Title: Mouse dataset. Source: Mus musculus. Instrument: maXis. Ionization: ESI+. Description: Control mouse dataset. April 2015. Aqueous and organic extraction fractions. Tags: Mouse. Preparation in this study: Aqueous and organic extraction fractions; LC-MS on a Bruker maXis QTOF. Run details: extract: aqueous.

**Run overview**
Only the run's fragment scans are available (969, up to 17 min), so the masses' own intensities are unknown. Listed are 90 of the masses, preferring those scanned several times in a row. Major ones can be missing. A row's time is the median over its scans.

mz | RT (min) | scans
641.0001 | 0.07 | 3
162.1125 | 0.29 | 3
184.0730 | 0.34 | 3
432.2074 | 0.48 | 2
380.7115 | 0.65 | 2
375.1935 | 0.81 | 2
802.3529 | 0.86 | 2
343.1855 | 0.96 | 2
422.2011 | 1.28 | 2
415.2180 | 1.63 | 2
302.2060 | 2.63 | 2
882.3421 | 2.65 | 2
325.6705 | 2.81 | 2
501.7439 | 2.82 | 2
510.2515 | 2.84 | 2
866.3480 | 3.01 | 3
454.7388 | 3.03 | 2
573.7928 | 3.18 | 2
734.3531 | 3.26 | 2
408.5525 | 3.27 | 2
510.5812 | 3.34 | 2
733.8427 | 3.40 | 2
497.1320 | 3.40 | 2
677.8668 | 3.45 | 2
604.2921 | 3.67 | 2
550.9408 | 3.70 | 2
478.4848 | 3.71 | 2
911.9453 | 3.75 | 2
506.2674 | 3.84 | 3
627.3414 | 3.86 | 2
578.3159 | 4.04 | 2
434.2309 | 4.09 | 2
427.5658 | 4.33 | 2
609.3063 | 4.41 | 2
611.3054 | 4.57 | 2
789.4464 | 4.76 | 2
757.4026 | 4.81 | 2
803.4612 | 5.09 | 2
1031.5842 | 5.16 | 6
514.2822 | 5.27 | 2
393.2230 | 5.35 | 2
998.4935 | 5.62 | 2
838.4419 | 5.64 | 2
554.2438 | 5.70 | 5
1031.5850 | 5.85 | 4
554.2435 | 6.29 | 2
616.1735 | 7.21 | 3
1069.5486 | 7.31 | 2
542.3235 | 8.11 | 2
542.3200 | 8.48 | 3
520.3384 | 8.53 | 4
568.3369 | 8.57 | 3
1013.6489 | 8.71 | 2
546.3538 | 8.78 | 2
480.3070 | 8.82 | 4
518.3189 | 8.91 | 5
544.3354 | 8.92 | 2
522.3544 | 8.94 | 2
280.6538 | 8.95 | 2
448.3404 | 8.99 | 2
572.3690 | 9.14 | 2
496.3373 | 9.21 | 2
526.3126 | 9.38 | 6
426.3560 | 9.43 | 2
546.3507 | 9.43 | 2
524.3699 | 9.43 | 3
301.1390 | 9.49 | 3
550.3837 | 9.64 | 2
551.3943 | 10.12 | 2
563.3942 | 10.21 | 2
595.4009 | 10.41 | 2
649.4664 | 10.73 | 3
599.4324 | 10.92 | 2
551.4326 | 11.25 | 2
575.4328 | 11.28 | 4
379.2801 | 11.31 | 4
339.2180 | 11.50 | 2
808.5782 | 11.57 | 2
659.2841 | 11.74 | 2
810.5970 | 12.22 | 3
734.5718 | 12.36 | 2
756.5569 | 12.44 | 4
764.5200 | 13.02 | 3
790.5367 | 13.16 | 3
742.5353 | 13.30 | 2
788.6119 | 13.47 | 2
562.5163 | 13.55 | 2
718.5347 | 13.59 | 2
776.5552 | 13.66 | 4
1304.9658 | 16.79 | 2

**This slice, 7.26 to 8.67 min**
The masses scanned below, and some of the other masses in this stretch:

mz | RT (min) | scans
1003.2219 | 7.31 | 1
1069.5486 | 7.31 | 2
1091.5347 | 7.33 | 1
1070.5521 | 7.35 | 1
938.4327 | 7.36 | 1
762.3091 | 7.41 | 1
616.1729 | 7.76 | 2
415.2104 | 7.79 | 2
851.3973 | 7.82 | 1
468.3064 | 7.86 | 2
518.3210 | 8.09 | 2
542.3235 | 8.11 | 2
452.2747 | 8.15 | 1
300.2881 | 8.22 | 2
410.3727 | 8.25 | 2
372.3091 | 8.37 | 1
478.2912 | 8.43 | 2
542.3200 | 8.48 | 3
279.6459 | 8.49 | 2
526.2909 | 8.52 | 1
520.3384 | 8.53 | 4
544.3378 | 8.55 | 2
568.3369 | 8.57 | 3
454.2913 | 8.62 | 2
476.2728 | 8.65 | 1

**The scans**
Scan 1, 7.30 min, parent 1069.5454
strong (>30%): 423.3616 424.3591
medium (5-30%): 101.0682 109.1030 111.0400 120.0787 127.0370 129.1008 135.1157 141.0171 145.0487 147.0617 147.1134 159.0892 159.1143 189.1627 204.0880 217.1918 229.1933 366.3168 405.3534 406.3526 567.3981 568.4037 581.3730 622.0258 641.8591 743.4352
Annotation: Fragments with one fitting formula: 135.1157 C10H15+.

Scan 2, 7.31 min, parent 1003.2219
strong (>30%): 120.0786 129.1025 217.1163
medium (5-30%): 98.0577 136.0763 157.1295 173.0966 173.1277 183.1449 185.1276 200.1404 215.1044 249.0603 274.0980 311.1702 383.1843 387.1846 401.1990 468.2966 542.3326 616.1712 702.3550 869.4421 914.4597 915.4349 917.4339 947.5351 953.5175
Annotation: Unassigned.

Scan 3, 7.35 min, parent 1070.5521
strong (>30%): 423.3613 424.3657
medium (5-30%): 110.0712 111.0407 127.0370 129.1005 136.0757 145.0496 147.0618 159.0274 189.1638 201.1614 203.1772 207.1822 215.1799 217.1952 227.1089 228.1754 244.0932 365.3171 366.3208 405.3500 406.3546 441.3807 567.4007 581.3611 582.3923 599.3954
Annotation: Fragments with one fitting formula: 136.0757 C8H10NO+.

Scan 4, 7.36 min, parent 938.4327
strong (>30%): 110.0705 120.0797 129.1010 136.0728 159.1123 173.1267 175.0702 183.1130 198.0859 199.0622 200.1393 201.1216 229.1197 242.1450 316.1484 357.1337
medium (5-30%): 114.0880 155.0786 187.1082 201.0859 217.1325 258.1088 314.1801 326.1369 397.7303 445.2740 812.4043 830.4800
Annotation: Unassigned.

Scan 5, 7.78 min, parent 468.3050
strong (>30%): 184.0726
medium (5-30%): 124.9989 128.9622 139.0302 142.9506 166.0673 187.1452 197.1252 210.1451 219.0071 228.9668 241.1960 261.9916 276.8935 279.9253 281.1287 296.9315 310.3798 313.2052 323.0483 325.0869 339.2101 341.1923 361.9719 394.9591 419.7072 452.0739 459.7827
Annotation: Ion formula probably C22H47NO7P+. Estimated probability 0.66. Likely class: Glycerophospholipids.
Fragment ions:
m/z 124.9989 C2H6O4P+
m/z 184.0726 C5H15NO4P+

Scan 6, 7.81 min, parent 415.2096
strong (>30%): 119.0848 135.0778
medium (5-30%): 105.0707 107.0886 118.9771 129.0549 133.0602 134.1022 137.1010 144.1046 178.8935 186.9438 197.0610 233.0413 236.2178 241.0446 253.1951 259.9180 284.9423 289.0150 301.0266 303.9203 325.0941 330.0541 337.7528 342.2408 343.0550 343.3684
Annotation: Tentatively Dimethyldibenzylidene sorbitol, Cc1ccc(C2OC3COC(c4ccc(C)c(C)c4)OC3C(C(O)CO)O2)cc1C or a related isomer (C24H30O6, [M+H]+). Much of the strong signal is not assigned to this ion.

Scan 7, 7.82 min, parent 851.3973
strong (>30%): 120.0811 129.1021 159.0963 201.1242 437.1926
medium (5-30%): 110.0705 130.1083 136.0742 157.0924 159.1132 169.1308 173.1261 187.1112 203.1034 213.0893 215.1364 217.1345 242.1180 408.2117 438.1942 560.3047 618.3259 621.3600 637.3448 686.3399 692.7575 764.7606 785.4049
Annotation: Appears at about the same time as scan 6, and together they fit one molecule, C24H30O6, as [M+H]+ there and [2M+Na]+ here. From this scan alone: No annotation.

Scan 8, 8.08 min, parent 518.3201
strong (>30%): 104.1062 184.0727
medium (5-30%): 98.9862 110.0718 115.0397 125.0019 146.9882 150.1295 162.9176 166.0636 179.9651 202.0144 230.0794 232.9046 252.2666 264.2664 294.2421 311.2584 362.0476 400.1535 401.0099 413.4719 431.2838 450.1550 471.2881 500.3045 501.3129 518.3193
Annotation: LPC 18:3, C26H48NO7P, [M+H]+; lysophosphatidylcholine by its class-specific fragments.
Fragment ions:
m/z 104.1062 C5H14NO+
m/z 166.0636 C12H8N+
m/z 184.0727 C5H15NO4P+
m/z 230.0794 C13H12NO3+
m/z 252.2666 C17H34N+
m/z 264.2664 C18H34N+
m/z 294.2421 C18H32NO2+
m/z 311.2584 C19H35O3+
m/z 471.2881 C25H44O6P+
m/z 518.3193 C26H49NO7P+ (precursor)

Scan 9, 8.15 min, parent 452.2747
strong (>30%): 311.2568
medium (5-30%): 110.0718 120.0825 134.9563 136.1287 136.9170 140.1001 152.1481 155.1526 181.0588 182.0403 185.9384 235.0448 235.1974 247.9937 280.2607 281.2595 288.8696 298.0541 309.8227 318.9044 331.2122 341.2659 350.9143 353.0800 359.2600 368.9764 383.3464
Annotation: Level 3: LPE 16:1 | C21H42NO7P | [M+H]+. Double-bond position and branching are not determined.
Fragment ions:
m/z 280.2607 C18H34NO+
m/z 311.2568 C19H35O3+
m/z 341.2659 C20H37O4+

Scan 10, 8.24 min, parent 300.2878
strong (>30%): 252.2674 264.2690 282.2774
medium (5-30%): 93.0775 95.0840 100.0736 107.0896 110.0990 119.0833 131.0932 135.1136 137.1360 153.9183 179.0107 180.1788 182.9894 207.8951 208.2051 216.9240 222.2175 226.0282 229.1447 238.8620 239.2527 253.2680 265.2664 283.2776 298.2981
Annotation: The ion is C18H38NO2+. Estimated probability 0.99.
Fragment ions:
m/z 95.0840 C7H11+
m/z 252.2674 C17H34N+
m/z 264.2690 C18H34N+
m/z 282.2774 C18H36NO+

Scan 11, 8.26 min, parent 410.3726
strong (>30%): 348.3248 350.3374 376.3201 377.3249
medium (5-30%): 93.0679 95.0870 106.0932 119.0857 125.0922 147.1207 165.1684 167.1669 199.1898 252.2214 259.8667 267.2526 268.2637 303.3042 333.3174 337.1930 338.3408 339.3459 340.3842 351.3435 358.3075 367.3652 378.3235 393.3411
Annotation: Neutral losses: HNCO to 367.3652. Fragments with one fitting formula: 119.0857 C9H11+.

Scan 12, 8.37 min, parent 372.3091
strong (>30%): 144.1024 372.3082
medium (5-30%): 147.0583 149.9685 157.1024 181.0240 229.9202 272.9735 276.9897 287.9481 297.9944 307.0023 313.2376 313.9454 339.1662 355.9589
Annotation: Ion formula probably C21H42NO4+.

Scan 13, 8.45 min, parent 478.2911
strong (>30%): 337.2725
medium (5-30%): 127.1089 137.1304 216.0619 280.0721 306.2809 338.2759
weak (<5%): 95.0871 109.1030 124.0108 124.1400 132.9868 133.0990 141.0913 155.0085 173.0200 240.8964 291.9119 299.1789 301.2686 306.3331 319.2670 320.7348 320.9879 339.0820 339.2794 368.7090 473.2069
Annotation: LPE 18:2, C23H44NO7P, [M+H]+; lysophosphatidylethanolamine by its class-specific fragments.
Fragment ions:
m/z 155.0085 C3H8O5P+
m/z 216.0619 C5H15NO6P+
m/z 337.2725 C21H37O3+

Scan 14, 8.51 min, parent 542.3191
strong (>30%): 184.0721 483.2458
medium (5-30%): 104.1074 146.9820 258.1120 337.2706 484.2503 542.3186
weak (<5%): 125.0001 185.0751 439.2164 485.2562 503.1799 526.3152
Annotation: Ion formula probably C26H50NNaO7P+. Estimated probability 0.87. Likely class: Glycerophospholipids.
Fragment ions:
m/z 104.1074 C5H14NO+
m/z 146.9820 C2H5NaO4P+
m/z 258.1120 C15H16NO3+
m/z 483.2458 C23H41NaO7P+
m/z 542.3186 C26H50NNaO7P+ (precursor)

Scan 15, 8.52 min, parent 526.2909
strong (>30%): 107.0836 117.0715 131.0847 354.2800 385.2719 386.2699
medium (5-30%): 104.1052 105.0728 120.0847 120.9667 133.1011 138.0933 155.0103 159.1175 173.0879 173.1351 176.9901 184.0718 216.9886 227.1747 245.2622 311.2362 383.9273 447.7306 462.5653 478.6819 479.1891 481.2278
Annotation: Ion formula probably C27H45NO7P+.

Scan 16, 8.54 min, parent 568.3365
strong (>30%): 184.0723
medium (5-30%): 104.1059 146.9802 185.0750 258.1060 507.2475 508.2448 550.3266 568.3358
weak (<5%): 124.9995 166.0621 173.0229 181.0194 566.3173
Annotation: Likely the lipid LPC 22:6 (C30H50NO7P, [M+H]+). Estimated probability 0.77.
Fragment ions:
m/z 104.1059 C5H14NO+
m/z 124.9995 C2H6O4P+
m/z 166.0621 C5H13NO3P+
m/z 184.0723 C5H15NO4P+
m/z 550.3266 C30H49NO6P+

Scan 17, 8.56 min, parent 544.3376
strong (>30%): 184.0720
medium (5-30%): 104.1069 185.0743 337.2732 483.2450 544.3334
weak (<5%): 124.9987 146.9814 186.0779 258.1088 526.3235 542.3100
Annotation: Likely the lipid LPC 20:4 (C28H50NO7P, [M+H]+). Estimated probability 0.71.
Fragment ions:
m/z 104.1069 C5H14NO+
m/z 124.9987 C2H6O4P+
m/z 184.0720 C5H15NO4P+
m/z 337.2732 C21H37O3+
m/z 526.3235 C28H49NO6P+
m/z 544.3334 C28H51NO7P+ (precursor)

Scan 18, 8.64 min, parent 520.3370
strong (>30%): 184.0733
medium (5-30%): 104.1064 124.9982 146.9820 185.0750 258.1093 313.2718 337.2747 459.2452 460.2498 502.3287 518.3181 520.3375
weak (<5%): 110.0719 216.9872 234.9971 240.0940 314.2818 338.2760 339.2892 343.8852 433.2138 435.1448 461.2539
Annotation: Tentatively the lipid LPC 18:2 (C26H50NO7P, [M+H]+). Estimated probability 0.52.
Fragment ions:
m/z 104.1064 C5H14NO+
m/z 124.9982 C2H6O4P+
m/z 216.9872 C7H6O6P+
m/z 313.2718 C19H37O3+
m/z 502.3287 C26H49NO6P+
m/z 520.3375 C26H51NO7P+ (precursor)

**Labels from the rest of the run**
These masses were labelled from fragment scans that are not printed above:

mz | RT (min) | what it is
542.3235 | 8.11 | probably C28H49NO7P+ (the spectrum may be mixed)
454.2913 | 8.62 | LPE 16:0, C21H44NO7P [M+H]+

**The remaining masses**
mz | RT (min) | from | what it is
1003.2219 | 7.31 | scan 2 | not assigned
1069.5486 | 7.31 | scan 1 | not assigned
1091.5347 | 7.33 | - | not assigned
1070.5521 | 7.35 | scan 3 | not assigned
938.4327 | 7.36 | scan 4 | not assigned
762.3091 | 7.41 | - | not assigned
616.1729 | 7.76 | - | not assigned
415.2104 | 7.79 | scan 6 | tentatively Dimethyldibenzylidene sorbitol or an isomer, C24H30O6 [M+H]+ (the spectrum may be mixed)
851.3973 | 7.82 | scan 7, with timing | probably [2M+Na]+ of the molecule that gives 415.2104 (tentatively Dimethyldibenzylidene sorbitol or an isomer)
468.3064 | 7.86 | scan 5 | tentatively C22H47NO7P+
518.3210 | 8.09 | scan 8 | LPC 18:3, C26H48NO7P [M+H]+
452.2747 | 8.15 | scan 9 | LPE 16:1, C21H42NO7P [M+H]+
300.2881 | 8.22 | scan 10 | C18H38NO2+
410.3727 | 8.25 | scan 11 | not assigned
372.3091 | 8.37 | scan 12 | tentatively C21H42NO4+
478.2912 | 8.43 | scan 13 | LPE 18:2, C23H44NO7P [M+H]+
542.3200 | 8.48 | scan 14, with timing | probably [M+Na]+ of the molecule that gives 520.3384 (tentatively LPC 18:2)
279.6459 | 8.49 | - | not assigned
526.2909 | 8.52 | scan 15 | tentatively C27H45NO7P+
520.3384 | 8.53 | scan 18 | tentatively LPC 18:2, C26H50NO7P [M+H]+
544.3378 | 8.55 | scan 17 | likely LPC 20:4, C28H50NO7P [M+H]+
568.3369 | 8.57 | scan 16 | likely LPC 22:6, C30H50NO7P [M+H]+
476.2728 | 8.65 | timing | probably [M+Na]+ of the molecule that gives 454.2913 (LPE 16:0)

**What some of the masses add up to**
- At 7.79 min, 2 masses probably come from one molecule, tentatively Dimethyldibenzylidene sorbitol or an isomer (C24H30O6): 415.2104 [M+H]+ and 851.3973 [2M+Na]+.
- At 8.53 min, 2 masses probably come from one molecule, tentatively LPC 18:2 (C26H50NO7P): 520.3384 [M+H]+ and 542.3200 [M+Na]+.
- At 8.62 min, 2 masses probably come from one molecule, LPE 16:0 (C21H44NO7P): 454.2913 [M+H]+ and 476.2728 [M+Na]+.